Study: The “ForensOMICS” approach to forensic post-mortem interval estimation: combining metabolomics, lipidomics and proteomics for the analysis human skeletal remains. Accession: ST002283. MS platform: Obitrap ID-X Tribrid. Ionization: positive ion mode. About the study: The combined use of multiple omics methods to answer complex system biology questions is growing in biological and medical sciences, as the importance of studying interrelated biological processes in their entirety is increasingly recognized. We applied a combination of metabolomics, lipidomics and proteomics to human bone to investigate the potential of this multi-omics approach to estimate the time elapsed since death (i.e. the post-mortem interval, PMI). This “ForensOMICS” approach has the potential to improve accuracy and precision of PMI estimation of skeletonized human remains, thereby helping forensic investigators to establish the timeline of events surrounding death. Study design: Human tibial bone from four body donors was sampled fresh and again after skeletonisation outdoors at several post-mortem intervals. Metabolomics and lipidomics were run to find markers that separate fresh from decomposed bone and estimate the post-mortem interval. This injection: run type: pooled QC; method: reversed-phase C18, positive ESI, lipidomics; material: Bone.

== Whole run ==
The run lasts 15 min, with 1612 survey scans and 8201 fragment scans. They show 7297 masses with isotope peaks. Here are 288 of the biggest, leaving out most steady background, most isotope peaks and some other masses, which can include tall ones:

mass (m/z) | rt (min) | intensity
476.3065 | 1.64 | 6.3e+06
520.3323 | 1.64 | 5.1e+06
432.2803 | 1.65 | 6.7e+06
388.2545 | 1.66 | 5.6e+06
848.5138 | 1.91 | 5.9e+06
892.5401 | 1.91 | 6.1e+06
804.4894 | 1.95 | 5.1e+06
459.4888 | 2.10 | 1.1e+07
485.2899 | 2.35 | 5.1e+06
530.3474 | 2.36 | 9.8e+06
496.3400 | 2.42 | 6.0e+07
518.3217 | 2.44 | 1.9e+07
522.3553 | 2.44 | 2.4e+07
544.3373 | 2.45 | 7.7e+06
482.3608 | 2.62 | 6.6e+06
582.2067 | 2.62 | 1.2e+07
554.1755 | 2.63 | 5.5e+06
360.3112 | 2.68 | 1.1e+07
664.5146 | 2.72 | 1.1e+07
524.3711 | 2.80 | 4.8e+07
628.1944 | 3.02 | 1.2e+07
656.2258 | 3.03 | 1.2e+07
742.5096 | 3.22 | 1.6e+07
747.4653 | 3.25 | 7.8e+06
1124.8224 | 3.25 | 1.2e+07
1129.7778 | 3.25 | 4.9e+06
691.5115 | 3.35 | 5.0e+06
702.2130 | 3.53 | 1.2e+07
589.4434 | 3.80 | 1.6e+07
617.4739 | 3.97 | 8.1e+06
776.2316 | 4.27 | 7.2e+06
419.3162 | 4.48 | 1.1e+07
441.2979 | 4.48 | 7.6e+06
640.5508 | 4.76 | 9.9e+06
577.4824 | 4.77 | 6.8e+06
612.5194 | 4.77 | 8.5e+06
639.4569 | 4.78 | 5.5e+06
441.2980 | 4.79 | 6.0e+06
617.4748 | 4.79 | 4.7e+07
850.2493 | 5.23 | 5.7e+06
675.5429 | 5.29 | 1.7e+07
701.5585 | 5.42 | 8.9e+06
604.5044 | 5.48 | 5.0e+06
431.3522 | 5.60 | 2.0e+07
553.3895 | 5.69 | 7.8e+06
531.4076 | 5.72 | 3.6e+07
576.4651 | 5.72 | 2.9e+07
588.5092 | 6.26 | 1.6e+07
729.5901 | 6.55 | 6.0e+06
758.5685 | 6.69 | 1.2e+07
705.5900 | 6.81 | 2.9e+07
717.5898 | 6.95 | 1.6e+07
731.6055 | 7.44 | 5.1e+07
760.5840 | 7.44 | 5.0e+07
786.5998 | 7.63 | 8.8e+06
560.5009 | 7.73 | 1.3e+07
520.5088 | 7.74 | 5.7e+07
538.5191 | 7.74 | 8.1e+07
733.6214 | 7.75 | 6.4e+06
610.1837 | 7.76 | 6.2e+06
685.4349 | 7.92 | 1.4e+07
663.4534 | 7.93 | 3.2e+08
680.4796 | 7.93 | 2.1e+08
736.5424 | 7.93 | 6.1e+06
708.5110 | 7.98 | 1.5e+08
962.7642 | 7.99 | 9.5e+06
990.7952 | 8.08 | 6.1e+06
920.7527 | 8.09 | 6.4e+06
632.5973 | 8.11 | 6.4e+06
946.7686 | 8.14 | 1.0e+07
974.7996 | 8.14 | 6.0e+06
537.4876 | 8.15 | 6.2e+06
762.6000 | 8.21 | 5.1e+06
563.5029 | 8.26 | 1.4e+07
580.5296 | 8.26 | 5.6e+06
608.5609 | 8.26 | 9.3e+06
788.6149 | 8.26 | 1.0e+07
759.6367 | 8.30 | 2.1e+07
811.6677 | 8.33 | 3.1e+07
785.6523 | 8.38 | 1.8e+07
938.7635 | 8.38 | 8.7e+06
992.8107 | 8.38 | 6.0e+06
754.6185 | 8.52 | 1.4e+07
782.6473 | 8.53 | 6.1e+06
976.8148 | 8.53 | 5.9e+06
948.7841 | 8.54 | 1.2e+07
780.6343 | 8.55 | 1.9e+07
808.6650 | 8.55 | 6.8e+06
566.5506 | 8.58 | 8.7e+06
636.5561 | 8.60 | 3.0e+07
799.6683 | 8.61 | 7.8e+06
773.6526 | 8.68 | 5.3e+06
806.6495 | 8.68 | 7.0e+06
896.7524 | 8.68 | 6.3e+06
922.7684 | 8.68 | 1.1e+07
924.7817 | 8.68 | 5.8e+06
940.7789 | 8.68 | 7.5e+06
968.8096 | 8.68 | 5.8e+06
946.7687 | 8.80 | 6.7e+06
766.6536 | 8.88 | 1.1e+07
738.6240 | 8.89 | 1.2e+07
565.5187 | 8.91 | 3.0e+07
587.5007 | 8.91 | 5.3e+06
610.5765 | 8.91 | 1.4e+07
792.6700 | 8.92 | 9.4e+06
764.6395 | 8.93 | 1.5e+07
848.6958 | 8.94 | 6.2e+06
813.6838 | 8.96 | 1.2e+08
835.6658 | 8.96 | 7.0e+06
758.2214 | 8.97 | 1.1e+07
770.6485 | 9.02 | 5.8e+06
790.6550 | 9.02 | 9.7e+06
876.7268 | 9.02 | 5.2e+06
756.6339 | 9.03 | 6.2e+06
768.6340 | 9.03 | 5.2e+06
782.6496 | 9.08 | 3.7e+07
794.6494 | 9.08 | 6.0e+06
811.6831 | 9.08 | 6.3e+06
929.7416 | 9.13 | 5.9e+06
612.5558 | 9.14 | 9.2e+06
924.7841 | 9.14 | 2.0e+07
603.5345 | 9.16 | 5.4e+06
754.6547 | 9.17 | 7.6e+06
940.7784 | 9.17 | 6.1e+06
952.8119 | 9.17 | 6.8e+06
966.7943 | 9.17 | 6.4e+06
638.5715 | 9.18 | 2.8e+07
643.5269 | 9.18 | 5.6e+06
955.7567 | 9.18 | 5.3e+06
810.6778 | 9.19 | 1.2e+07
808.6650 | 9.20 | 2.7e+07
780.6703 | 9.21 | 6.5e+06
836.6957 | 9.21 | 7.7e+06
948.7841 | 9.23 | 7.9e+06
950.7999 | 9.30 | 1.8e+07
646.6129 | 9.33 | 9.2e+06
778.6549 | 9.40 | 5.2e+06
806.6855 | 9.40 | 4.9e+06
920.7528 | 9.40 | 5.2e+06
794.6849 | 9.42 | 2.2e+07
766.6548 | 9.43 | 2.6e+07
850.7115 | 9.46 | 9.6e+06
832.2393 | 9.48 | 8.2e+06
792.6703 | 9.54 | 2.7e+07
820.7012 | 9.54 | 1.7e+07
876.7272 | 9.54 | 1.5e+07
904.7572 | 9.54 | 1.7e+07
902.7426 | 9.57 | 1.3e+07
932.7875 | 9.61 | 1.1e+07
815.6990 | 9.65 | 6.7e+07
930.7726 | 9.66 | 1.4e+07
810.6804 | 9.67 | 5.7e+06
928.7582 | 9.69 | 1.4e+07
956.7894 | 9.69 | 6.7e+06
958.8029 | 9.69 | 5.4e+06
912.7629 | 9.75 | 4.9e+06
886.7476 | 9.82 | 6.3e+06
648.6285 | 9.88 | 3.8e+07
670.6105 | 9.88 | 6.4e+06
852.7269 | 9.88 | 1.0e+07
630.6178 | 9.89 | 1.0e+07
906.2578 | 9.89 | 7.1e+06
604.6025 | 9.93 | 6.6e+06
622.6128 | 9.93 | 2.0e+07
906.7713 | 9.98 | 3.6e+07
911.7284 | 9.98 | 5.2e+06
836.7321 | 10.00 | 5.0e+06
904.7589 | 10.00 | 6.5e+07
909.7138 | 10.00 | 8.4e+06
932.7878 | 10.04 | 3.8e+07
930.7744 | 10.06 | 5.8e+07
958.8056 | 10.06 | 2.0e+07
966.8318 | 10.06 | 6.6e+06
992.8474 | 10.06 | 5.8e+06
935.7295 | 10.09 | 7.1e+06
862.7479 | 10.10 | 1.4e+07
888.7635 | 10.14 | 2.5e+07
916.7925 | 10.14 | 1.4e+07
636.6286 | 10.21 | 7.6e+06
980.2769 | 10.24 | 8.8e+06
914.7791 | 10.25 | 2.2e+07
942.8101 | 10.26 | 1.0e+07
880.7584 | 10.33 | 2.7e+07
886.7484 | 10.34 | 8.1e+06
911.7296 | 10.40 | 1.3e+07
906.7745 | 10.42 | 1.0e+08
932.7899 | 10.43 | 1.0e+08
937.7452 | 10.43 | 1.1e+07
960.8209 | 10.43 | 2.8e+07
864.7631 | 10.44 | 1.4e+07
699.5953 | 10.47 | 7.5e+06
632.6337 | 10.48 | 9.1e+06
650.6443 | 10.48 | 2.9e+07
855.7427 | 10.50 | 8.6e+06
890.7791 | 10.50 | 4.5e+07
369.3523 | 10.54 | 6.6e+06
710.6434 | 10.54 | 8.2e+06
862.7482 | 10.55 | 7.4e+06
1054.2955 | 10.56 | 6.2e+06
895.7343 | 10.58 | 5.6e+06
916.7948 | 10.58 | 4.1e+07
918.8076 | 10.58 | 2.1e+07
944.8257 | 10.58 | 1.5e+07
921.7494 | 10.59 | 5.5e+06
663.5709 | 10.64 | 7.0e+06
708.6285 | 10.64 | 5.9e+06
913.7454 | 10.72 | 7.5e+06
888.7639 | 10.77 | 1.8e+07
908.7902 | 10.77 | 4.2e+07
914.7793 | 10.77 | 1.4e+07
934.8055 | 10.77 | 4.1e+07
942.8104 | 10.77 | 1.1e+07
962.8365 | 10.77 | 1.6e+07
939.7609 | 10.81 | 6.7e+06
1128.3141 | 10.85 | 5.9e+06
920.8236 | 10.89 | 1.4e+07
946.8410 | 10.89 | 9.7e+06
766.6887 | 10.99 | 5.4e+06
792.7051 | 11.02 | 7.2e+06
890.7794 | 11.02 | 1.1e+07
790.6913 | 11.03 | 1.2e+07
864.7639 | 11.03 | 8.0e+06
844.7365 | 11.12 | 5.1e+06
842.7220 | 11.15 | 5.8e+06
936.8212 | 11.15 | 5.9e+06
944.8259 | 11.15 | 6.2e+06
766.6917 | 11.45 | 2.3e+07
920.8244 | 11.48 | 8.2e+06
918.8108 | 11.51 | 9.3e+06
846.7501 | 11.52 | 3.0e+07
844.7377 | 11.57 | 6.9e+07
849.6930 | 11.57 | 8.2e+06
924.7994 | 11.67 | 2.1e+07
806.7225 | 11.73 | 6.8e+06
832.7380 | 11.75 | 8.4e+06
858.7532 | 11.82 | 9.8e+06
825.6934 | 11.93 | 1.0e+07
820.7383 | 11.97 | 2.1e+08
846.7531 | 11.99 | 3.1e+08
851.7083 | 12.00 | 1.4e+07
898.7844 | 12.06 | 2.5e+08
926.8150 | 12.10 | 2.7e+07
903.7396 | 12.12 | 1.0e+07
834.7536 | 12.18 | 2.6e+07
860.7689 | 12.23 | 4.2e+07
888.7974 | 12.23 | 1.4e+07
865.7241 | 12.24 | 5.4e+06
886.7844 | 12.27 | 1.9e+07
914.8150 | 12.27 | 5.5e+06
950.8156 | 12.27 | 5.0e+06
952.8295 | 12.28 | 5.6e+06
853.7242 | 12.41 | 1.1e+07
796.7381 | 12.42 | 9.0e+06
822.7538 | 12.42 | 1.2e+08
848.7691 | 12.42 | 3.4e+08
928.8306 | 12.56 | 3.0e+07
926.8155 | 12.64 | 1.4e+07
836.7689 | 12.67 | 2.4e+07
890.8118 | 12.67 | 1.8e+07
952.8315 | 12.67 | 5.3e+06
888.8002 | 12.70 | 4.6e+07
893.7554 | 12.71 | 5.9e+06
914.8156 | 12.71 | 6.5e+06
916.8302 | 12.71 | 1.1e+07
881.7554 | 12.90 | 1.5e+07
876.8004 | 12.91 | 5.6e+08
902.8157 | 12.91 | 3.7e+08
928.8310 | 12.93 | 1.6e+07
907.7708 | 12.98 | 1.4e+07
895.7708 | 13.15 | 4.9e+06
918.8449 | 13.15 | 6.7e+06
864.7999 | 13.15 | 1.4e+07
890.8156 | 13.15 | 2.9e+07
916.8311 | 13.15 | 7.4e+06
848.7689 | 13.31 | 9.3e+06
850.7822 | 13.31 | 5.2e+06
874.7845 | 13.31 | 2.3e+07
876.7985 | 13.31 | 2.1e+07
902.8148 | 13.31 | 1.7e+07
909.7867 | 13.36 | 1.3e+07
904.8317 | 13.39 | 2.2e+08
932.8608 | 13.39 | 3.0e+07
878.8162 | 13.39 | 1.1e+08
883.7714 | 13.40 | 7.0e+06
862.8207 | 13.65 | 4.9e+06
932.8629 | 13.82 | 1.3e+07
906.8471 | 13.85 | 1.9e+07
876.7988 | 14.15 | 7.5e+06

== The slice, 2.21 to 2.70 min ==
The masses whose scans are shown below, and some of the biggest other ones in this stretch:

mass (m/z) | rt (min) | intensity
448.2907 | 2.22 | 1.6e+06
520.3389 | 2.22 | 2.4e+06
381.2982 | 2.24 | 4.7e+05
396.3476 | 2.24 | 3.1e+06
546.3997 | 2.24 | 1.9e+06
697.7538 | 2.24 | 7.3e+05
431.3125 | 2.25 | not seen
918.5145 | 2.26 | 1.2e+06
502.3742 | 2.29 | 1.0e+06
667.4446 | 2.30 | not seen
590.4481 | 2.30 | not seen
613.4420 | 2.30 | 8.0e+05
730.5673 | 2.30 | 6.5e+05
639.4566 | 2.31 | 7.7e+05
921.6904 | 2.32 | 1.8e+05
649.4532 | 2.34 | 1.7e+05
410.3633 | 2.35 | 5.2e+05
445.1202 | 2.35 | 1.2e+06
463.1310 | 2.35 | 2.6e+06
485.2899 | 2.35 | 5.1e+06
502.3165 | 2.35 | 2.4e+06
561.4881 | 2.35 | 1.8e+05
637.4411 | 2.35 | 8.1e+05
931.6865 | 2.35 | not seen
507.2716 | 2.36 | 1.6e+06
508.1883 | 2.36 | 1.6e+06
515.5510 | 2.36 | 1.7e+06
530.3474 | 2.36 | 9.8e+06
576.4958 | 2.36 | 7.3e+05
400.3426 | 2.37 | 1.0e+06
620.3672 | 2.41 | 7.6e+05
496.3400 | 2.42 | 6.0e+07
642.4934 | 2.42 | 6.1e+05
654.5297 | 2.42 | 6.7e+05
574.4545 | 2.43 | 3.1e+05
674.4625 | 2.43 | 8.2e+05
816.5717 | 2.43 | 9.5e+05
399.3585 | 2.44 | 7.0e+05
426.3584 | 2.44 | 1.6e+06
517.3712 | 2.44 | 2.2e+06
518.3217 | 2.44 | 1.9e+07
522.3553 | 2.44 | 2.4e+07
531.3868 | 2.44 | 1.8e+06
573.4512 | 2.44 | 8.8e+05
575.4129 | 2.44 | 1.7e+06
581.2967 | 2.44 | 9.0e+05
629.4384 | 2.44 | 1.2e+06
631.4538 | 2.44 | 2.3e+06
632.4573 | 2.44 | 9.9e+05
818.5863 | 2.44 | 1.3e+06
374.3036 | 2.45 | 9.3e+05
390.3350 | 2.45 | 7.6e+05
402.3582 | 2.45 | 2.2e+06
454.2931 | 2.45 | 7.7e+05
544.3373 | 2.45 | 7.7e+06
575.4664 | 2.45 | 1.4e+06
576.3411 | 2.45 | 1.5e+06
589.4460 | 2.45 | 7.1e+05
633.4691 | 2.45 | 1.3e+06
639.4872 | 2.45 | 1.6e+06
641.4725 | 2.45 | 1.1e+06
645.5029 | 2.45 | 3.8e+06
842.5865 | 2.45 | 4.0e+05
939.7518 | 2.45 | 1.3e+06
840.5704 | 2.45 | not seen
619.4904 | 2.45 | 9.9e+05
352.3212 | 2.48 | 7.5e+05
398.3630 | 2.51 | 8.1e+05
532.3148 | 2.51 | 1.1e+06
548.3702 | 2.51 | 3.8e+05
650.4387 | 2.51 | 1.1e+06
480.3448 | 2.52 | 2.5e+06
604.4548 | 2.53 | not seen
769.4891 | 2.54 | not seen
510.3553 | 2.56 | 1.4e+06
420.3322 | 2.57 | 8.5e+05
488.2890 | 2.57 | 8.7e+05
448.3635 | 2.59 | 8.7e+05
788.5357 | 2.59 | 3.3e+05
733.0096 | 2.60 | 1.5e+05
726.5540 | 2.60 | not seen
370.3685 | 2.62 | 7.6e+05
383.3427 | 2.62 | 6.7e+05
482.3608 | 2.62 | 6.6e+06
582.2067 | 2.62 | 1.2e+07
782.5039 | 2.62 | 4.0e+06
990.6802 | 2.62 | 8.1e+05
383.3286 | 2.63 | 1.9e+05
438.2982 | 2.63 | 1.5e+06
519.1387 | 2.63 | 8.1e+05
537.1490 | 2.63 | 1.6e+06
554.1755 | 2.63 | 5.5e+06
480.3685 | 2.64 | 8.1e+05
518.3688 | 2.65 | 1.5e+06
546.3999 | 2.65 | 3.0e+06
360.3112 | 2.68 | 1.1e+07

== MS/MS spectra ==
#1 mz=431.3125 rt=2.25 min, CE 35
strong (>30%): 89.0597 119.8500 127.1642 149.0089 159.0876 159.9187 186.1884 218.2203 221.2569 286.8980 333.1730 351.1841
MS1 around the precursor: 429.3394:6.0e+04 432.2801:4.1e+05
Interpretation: Tentative composition C25H44NaO4+. Another ion of the same compound would help confirm this. Much of the strong signal is not assigned to this ion.

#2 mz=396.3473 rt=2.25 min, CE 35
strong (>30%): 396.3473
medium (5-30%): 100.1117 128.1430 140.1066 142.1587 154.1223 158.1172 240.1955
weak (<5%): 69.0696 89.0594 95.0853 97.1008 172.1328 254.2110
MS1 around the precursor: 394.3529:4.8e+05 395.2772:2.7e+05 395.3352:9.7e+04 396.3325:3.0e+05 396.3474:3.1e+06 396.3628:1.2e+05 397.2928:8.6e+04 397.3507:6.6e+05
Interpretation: Ion C24H46NO3+, likely [M+H]+ of C24H45NO3; structure open. This scan alone may not settle the call.
Fragment ions: 69.0696 C5H9+ | 95.0853 C7H11+ | 97.1008 C7H13+ | 100.1117 C6H14N+ | 128.1430 C8H18N+ | 140.1066 C8H14NO+ | 142.1587 C9H20N+ | 154.1223 C9H16NO+ | 158.1172 C8H16NO2+ | 172.1328 C9H18NO2+ | 240.1955 C14H26NO2+ (loss of C10H20O) | 254.2110 C15H28NO2+ (loss of C9H18O) | 396.3473 C24H46NO3+ precursor
Structure candidates for C24H45NO3 [M+H]+, most likely first: 4-[(hexadecanoylamino)methyl]cyclohexane-1-carboxylic acid, CCCCCCCCCCCCCCCC(=O)NCC1CCC(C(=O)O)CC1, p=0.19 | something else, p=0.81

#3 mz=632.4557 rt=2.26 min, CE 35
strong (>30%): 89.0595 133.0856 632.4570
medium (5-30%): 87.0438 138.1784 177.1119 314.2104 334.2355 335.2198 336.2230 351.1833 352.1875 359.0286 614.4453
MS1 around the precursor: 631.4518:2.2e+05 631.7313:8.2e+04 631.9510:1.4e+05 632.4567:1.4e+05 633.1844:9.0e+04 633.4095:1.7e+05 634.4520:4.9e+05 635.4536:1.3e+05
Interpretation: Neutral losses: H2O to 614.4453. Small ions: 89.0595 C4H9O2+, 87.0438 C4H7O2+. Often a marker: 89.0595 (polyethylene glycol unit); isomers are possible. Candidate ion formulas, none certain: C34H66NO7S+ 0.26.

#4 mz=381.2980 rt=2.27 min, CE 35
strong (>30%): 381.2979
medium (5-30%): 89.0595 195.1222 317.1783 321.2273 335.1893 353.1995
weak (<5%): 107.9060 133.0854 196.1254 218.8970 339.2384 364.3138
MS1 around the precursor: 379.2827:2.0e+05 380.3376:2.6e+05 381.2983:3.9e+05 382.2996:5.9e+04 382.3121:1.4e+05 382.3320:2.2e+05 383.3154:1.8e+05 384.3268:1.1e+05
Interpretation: Small ions: 89.0595 C4H9O2+. Often a marker: 89.0595 (polyethylene glycol unit); isomers are possible.

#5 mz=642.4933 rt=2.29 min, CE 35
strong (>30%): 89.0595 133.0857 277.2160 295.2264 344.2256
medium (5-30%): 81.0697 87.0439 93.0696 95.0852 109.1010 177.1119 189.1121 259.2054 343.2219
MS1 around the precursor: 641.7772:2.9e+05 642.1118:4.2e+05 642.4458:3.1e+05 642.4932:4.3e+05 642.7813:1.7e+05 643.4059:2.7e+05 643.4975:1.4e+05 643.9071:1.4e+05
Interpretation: Ion C36H68NO8+, likely [M+NH4]+ of C36H64O8; structure open. This scan alone may not settle the call. The spectrum may be mixed.
Fragment ions: 81.0697 C6H9+ | 87.0439 C4H7O2+ | 93.0696 C7H9+ | 95.0852 C7H11+ | 109.1010 C8H13+ | 189.1121 C9H17O4+ | 259.2054 C18H27O+ | 277.2160 C18H29O2+ | 295.2264 C18H31O3+

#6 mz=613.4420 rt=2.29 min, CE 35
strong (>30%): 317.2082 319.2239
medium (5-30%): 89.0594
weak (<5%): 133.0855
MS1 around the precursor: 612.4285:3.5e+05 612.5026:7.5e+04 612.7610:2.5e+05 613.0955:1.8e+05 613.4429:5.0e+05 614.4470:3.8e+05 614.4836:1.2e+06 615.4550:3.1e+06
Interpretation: Tentative composition C36H62NaO6+. Another ion of the same compound would help confirm this.
Fragment ions: 317.2082 C18H30NaO3+ | 319.2239 C18H32NaO3+

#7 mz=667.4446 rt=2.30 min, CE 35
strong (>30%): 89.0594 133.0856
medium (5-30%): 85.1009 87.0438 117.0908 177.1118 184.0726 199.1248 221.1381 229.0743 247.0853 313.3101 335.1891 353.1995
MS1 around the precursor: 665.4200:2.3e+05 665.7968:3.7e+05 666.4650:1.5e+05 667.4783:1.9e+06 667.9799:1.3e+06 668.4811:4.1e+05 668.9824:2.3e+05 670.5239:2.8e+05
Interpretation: Small ions: 117.0908 C6H13O2+, 89.0594 C4H9O2+, 87.0438 C4H7O2+, 85.1009 C6H13+. Often a marker: 89.0594 (polyethylene glycol unit); isomers are possible. Candidate ion formulas, none certain: C34H69O8P2+ 0.34.

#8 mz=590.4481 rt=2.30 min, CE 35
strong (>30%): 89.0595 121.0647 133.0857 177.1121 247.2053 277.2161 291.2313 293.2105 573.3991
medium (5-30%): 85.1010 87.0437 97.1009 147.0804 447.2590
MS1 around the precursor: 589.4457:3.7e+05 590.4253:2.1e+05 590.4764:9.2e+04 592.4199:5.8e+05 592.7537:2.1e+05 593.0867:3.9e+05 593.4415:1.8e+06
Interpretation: Tentative composition C36H61O6+. The selected precursor is its M+1 isotope peak.

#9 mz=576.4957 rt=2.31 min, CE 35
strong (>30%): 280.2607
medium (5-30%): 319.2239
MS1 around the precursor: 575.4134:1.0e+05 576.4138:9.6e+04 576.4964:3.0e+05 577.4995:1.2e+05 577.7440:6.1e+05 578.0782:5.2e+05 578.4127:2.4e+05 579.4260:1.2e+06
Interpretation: Candidate ion formulas, none certain: C34H67NNaO4+ 0.13.

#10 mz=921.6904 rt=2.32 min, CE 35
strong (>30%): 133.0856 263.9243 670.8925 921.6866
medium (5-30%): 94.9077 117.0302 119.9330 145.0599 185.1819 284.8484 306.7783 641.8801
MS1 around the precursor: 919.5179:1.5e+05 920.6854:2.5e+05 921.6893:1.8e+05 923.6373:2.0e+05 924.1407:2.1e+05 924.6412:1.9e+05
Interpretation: Small ions: 145.0599 C5H9N2O3+.

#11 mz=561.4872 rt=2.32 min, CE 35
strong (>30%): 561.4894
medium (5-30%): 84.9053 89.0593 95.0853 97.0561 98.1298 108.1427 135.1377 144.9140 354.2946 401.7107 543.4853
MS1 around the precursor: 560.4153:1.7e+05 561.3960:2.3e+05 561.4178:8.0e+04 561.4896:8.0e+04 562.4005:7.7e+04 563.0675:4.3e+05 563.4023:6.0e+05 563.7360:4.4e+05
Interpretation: Tentative composition C36H65O4+. The spectrum may be mixed.

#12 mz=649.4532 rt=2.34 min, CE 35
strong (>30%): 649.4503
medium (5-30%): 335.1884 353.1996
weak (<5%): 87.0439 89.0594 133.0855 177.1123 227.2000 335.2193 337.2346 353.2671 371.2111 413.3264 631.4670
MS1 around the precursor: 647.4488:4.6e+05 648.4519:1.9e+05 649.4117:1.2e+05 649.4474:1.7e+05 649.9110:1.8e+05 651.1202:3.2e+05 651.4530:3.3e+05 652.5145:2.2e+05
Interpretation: Small ions: 89.0594 C4H9O2+, 87.0439 C4H7O2+. Often a marker: 89.0594 (polyethylene glycol unit); isomers are possible. The spectrum may be mixed.

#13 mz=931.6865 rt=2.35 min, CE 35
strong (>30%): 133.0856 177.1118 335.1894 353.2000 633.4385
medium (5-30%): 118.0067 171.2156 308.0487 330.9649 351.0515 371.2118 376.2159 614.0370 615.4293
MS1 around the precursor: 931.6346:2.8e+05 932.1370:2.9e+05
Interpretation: Unassigned.

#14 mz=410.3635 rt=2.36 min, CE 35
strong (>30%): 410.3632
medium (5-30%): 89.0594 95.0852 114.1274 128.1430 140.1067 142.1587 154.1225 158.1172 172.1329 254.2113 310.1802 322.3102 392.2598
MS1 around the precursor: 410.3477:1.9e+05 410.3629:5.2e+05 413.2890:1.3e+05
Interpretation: Small ions: 172.1329 C9H18NO2+, 158.1172 C8H16NO2+, 154.1225 C9H16NO+, 142.1587 C9H20N+, 140.1067 C8H14NO+, 128.1430 C8H18N+, 114.1274 C7H16N+, 95.0852 C7H11+, 89.0594 C4H9O2+. Often a marker: 89.0594 (polyethylene glycol unit); isomers are possible.

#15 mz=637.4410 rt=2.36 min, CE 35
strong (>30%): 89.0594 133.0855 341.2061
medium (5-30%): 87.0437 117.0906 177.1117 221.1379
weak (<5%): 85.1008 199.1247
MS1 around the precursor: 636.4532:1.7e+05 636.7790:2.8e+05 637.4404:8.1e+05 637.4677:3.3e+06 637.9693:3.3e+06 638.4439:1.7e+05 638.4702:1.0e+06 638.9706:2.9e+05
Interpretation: Small ions: 117.0906 C6H13O2+, 89.0594 C4H9O2+, 87.0437 C4H7O2+. Often a marker: 89.0594 (polyethylene glycol unit); isomers are possible. The spectrum may be mixed.

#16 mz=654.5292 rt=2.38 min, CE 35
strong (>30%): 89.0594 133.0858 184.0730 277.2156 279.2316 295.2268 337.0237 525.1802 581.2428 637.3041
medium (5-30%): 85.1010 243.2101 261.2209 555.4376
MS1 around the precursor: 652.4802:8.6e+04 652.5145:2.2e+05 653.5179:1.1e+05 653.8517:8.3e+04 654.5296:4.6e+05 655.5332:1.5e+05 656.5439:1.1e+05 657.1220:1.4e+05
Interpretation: Small ions: 89.0594 C4H9O2+, 85.1010 C6H13+. Often a marker: 89.0594 (polyethylene glycol unit); isomers are possible.

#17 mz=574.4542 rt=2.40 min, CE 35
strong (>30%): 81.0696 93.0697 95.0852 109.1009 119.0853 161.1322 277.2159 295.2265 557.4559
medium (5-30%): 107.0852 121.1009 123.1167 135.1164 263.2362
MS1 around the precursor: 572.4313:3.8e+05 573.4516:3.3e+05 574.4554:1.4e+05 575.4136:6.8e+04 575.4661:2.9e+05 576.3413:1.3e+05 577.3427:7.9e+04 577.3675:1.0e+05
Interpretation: Small ions: 161.1322 C12H17+, 135.1164 C10H15+, 123.1167 C9H15+, 121.1009 C9H13+, 119.0853 C9H11+, 109.1009 C8H13+, 107.0852 C8H11+, 95.0852 C7H11+, 93.0697 C7H9+, 81.0696 C6H9+.

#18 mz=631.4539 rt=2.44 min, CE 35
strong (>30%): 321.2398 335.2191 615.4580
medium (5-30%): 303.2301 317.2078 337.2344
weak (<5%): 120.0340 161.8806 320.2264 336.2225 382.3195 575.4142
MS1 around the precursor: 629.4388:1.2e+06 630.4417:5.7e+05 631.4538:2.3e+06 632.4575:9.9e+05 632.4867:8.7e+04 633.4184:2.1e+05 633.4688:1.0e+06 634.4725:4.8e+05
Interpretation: Ion C36H64NaO7+, likely [M+Na]+ of C36H64O7; structure open. Class: Fatty Acyls. This scan alone may not settle the call.
Fragment ions: 303.2301 C20H31O2+ | 317.2078 C18H30NaO3+ | 321.2398 C18H34NaO3+ | 335.2191 C18H32NaO4+ | 337.2344 C18H34NaO4+

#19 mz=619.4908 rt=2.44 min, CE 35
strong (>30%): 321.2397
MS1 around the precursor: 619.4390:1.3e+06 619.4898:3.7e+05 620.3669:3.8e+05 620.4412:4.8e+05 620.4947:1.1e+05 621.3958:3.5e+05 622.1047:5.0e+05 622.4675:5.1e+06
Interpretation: Tentative composition C36H68NaO6+. This scan alone may not settle the call. The spectrum may be mixed.
Fragment ions: 321.2397 C18H34NaO3+

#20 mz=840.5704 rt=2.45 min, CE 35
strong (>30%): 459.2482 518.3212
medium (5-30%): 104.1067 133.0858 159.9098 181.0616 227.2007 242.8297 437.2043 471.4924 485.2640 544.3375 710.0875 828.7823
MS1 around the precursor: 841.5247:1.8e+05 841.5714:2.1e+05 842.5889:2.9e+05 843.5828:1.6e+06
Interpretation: Small ions: 104.1067 C5H14NO+. Often a marker: 104.1067 (choline); isomers are possible.

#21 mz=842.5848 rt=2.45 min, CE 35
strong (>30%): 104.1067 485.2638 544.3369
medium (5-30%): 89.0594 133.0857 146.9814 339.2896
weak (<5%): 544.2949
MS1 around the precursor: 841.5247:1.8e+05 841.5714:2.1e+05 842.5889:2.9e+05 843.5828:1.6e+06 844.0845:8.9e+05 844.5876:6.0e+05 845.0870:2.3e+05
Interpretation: Small ions: 104.1067 C5H14NO+, 89.0594 C4H9O2+. Often a marker: 104.1067 (choline); isomers are possible.

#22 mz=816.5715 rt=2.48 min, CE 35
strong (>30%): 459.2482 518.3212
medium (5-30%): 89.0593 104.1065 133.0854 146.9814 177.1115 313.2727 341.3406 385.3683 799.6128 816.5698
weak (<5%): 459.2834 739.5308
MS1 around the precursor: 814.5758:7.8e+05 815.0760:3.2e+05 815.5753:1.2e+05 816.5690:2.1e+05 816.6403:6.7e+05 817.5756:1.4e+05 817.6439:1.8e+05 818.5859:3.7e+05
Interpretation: Small ions: 104.1065 C5H14NO+, 89.0593 C4H9O2+. Often a marker: 104.1065 (choline), 89.0593 (polyethylene glycol unit); isomers are possible. The spectrum may be mixed.

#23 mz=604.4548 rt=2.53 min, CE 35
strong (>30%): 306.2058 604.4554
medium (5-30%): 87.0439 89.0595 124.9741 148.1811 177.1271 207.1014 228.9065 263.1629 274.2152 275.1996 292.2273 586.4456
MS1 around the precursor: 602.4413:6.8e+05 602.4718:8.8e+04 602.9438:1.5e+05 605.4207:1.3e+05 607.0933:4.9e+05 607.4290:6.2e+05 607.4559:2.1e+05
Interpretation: Candidate ion formulas, none certain: C36H62NO6+ 0.87. The first would be C36H61NO6 as [M+H]+. If C36H62NO6+: assigned ions: 586.4456 C36H60NO5+, 306.2058 C18H28NO3+, 292.2273 C18H30NO2+, 275.1996 C18H27O2+, 274.2152 C18H28NO+, 263.1629 C16H23O3+, 207.1014 C12H15O3+, 177.1271 C12H17O+, 87.0439 C4H7O2+.

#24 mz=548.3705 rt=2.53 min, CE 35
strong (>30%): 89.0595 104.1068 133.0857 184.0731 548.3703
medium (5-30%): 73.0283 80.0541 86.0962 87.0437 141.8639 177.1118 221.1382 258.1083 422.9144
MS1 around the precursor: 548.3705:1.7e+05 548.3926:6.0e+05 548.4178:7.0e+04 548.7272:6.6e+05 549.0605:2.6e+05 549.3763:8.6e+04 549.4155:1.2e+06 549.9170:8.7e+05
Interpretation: Ion C28H55NO7P+, likely [M+H]+ of C28H54NO7P; structure open. Class: Glycerophospholipids. The spectrum may be mixed.
Fragment ions: 73.0283 C3H5O2+ | 86.0962 C5H12N+ | 87.0437 C4H7O2+ | 104.1068 C5H14NO+ | 184.0731 C5H15NO4P+ | 548.3703 C28H55NO7P+ precursor

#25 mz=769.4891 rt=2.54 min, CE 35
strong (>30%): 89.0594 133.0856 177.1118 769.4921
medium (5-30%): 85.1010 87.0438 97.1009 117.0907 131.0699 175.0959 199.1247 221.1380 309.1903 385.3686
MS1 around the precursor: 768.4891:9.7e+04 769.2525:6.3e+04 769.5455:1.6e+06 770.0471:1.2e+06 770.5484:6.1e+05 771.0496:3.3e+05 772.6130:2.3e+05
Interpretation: Small ions: 131.0699 C6H11O3+, 117.0907 C6H13O2+, 97.1009 C7H13+, 89.0594 C4H9O2+, 87.0438 C4H7O2+, 85.1010 C6H13+. Often a marker: 89.0594 (polyethylene glycol unit); isomers are possible.

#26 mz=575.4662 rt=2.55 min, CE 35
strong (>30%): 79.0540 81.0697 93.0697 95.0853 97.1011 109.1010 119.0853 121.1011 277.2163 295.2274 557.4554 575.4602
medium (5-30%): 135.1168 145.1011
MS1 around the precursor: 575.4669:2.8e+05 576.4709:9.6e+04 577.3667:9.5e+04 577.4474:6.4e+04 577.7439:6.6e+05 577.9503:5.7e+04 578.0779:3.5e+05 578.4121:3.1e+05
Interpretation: Tentative composition C36H63O5+.
Fragment ions: 79.0540 C6H7+ | 81.0697 C6H9+ | 93.0697 C7H9+ | 95.0853 C7H11+ | 97.1011 C7H13+ | 109.1010 C8H13+ | 119.0853 C9H11+ | 121.1011 C9H13+ | 135.1168 C10H15+ | 145.1011 C11H13+ | 277.2163 C18H29O2+ | 557.4554 C36H61O4+ (loss of H2O) | 575.4602 C36H63O5+ precursor

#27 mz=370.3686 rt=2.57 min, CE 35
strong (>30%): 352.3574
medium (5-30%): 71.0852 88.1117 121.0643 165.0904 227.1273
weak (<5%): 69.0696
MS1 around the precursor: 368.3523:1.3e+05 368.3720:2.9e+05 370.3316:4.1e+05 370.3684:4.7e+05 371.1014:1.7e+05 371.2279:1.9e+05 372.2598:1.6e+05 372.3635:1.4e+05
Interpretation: C23H47NO2, [M+H]+: 3-hydroxyoctadecanoyl amylamine or an isomer (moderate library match). CCCCCCCCCCCCCCCC(O)CC(=O)NCCCCC Chain isomers are possible.
Fragment ions: 69.0696 C5H9+ | 71.0852 C5H11+ | 88.1117 C5H14N+ | 352.3574 C23H46NO+ (loss of H2O)

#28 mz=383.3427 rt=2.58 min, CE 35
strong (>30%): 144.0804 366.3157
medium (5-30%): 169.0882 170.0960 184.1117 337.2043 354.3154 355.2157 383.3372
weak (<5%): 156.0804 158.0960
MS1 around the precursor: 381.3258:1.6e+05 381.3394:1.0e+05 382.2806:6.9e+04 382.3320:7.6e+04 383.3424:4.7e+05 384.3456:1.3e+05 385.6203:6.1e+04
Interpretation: Ion C26H43N2+, likely [M+H]+ of C26H42N2; structure open.
Fragment ions: 144.0804 C10H10N+ | 156.0804 C11H10N+ | 158.0960 C11H12N+ | 170.0960 C12H12N+ | 184.1117 C13H14N+ (loss of C13H29N) | 354.3154 C25H40N+ (loss of CH3N) | 366.3157 C26H40N+ (loss of NH3) | 383.3372 C26H43N2+ precursor
Structure candidates for C26H42N2 [M+H]+, most likely first: 1-pentadecyl-2,3,4,9-tetrahydro-1H-pyrido[3,4-b]indole, CCCCCCCCCCCCCCCC1NCCc2c1[nH]c1ccccc21, p=0.50 | something else, p=0.50

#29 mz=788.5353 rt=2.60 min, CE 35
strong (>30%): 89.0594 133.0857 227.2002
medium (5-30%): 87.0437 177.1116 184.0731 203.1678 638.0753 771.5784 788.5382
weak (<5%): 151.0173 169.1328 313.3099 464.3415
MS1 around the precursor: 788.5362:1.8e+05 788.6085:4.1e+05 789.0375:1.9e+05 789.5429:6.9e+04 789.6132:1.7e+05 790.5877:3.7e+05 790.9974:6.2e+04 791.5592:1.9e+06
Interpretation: Ion C38H78NO15+, likely [M+NH4]+ of C38H74O15; structure open. The spectrum may be mixed.
Fragment ions: 87.0437 C4H7O2+ | 89.0594 C4H9O2+ | 227.2002 C14H27O2+ | 313.3099 C20H41O2+ | 788.5382 C38H78NO15+ precursor
Structure candidates for C38H74O15 [M+NH4]+, most likely first: CCCCCCCCCCCC(=O)OCCOCCOCCOCCOCCOCCOCCOCCOCCOCCOCCOCCOC(C)=O, p=0.13 | CCCCCCCCCCCC(=O)OCCOCCOCCOCCOCCOCCOCCOCCOCCOCCOCCOCCC(=O)OC, p=0.06 | something else, p=0.81

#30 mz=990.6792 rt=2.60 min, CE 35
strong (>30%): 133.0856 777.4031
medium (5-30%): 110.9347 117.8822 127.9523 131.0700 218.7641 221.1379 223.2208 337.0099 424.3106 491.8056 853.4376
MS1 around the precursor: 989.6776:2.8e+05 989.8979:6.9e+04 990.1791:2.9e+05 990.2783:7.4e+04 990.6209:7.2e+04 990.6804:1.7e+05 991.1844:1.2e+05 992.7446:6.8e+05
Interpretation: Small ions: 131.0700 C6H11O3+. The spectrum may be mixed.

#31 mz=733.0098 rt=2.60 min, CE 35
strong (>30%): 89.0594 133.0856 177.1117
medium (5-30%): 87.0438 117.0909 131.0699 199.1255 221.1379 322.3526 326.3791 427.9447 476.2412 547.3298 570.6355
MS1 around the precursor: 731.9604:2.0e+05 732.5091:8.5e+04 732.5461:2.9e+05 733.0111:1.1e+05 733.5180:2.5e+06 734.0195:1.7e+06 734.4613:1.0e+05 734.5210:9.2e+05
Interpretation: Small ions: 131.0699 C6H11O3+, 117.0909 C6H13O2+, 89.0594 C4H9O2+, 87.0438 C4H7O2+. Often a marker: 89.0594 (polyethylene glycol unit); isomers are possible. The spectrum may be mixed.

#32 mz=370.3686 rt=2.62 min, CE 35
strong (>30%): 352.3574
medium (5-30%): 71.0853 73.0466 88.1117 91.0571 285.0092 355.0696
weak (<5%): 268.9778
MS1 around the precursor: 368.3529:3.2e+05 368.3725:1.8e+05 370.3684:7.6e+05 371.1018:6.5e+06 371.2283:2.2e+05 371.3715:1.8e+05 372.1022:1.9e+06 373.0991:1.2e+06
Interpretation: Tentative composition C23H48NO2+.
Fragment ions: 71.0853 C5H11+ | 88.1117 C5H14N+ | 352.3574 C23H46NO+ (loss of H2O)

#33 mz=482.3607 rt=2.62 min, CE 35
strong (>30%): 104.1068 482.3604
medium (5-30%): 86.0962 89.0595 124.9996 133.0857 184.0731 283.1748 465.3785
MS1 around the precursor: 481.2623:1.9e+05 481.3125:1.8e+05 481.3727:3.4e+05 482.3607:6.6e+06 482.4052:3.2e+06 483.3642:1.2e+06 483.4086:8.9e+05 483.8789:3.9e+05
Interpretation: A weak lead: LPC O-16:0, C24H52NO6P, [M+H]+.
Fragment ions: 86.0962 C5H12N+ | 104.1068 C5H14NO+ | 124.9996 C2H6O4P+ | 184.0731 C5H15NO4P+ | 482.3604 C24H53NO6P+ precursor

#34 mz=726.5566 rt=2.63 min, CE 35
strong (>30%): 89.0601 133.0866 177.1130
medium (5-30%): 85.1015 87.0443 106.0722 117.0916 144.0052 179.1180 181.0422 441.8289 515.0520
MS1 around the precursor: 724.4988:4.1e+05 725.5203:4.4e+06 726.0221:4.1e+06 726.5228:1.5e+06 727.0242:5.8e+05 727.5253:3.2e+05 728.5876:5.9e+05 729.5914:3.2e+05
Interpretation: Small ions: 89.0601 C4H9O2+, 87.0443 C4H7O2+, 85.1015 C6H13+. Often a marker: 89.0601 (polyethylene glycol unit); isomers are possible.

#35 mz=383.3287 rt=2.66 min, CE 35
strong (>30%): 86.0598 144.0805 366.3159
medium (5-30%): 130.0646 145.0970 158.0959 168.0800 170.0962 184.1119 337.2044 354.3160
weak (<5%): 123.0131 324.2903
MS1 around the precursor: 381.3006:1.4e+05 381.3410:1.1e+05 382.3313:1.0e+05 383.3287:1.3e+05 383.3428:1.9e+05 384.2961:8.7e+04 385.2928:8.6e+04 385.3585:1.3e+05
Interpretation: Small ions: 170.0962 C12H12N+, 158.0959 C11H12N+, 145.0970 C6H13N2O2+, 144.0805 C10H10N+, 130.0646 C9H8N+, 86.0598 C4H8NO+. The spectrum may be mixed.

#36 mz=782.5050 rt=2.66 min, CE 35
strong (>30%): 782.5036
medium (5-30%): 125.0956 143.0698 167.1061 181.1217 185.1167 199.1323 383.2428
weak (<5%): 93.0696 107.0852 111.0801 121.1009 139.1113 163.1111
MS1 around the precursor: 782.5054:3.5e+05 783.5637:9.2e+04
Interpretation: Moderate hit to Dinactin, CCC1CC2CCC(O2)C(C)C(=O)OC(C)CC2CCC(O2)C(C)C(=O)OC(CC)CC2CCC(O2)C(C)C(=O)OC(C)CC2CCC(O2)C(C)C(=O)O1; C42H68O12 as [M+NH4]+. The formula is firmer than the structure.
Fragment ions: 93.0696 C7H9+ | 111.0801 C7H11O+ | 121.1009 C9H13+ | 125.0956 C8H13O+ | 143.0698 C7H11O3+ | 163.1111 C11H15O+ | 167.1061 C10H15O2+ | 181.1217 C11H17O2+ | 185.1167 C10H17O3+ | 199.1323 C11H19O3+ | 383.2428 C21H35O6+ | 782.5036 C42H72NO12+ precursor

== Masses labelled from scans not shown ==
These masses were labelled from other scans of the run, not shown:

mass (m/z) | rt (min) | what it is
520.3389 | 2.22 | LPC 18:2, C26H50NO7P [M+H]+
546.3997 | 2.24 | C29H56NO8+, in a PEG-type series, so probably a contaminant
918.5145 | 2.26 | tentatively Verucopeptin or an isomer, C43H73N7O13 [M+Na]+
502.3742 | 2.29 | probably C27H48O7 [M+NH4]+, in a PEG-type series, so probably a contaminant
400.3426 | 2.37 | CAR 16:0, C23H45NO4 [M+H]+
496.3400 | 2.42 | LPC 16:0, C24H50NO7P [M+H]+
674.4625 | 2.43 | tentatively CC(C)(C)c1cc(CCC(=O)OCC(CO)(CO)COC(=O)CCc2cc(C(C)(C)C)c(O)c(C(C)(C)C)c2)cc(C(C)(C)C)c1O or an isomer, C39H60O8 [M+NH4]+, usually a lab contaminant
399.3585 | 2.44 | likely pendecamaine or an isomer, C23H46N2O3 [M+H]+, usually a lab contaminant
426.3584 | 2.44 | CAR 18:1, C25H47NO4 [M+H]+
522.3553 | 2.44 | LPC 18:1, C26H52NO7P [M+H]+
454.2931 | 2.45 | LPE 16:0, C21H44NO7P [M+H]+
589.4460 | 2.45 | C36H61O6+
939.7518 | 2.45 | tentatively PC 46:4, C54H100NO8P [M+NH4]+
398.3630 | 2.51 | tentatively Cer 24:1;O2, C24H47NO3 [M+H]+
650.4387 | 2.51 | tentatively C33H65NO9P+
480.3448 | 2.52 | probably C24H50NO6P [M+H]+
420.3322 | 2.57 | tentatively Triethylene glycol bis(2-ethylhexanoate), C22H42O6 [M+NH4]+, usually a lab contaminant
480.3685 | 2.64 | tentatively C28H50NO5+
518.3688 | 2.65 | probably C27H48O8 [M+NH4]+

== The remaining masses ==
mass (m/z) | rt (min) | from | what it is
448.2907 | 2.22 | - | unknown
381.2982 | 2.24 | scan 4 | unknown
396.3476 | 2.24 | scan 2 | probably C24H45NO3 [M+H]+
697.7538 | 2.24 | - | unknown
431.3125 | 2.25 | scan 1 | tentatively C25H44NaO4+ (the spectrum may be mixed) (not in the survey scan, so doubtful)
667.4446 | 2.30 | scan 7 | unknown
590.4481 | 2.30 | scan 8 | perhaps an isotope peak of C36H61O6+ (not in the survey scan, so doubtful)
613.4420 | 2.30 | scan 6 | tentatively C36H62NaO6+
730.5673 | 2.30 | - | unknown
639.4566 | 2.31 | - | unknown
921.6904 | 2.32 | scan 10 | unknown
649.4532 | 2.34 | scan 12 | unknown
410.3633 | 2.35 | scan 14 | unknown
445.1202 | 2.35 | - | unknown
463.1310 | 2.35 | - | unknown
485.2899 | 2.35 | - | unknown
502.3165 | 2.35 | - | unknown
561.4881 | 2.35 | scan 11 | tentatively C36H65O4+ (the spectrum may be mixed)
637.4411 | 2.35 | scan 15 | unknown
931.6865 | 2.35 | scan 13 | unknown
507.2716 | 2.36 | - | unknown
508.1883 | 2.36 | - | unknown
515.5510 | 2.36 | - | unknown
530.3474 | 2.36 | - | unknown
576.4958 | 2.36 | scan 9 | unknown
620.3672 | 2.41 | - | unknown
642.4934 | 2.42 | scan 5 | probably C36H64O8 [M+NH4]+ (the spectrum may be mixed)
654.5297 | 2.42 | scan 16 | unknown
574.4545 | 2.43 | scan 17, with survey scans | probably an isotope peak of 573.4512
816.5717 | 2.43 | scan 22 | unknown
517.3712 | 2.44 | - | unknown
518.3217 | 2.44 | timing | probably [M+Na]+ of the molecule that gives 496.3400 (LPC 16:0)
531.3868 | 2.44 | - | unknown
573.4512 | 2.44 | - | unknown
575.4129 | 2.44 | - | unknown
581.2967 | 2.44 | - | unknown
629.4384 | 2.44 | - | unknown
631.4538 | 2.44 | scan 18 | probably C36H64O7 [M+Na]+
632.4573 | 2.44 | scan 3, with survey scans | probably an isotope peak of 631.4538
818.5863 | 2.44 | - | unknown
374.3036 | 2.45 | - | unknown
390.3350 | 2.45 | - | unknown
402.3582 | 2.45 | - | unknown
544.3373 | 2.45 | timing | probably [M+Na]+ of the molecule that gives 522.3553 (LPC 18:1)
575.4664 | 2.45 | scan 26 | tentatively C36H63O5+
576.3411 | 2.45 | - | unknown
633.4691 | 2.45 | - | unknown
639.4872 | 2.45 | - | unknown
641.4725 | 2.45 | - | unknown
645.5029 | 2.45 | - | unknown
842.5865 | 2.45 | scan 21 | unknown
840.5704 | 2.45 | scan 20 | unknown
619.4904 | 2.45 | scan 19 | tentatively C36H68NaO6+ (the spectrum may be mixed)
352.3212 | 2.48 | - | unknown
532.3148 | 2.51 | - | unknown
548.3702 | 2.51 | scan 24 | probably C28H54NO7P [M+H]+ (the spectrum may be mixed)
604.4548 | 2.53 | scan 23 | unknown
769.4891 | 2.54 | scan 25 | unknown
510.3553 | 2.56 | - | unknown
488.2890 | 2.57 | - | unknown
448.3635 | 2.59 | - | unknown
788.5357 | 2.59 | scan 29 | probably C38H74O15 [M+NH4]+ (the spectrum may be mixed)
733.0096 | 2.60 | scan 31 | unknown
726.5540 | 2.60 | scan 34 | unknown
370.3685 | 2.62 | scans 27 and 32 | tentatively 3-hydroxyoctadecanoyl amylamine or an isomer, C23H47NO2 [M+H]+
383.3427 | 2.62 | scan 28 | probably C26H42N2 [M+H]+
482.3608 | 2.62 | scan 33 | tentatively LPC O-16:0, C24H52NO6P [M+H]+
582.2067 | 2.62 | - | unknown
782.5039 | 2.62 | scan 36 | tentatively Dinactin or an isomer, C42H68O12 [M+NH4]+
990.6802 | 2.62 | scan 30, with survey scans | probably an isotope peak of 989.6764
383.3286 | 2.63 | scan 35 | unknown
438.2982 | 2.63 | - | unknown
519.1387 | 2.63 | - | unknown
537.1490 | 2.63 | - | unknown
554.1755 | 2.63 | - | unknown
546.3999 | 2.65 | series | probably an ethoxylated polymer, in a series with steps of C2H4O
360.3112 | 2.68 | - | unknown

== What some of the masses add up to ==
- At 2.42 min, 2 masses probably come from one molecule, LPC 16:0 (C24H50NO7P): 496.3400 [M+H]+ and 518.3217 [M+Na]+.
- At 2.44 min, 2 masses probably come from one molecule, LPC 18:1 (C26H52NO7P): 522.3553 [M+H]+ and 544.3373 [M+Na]+.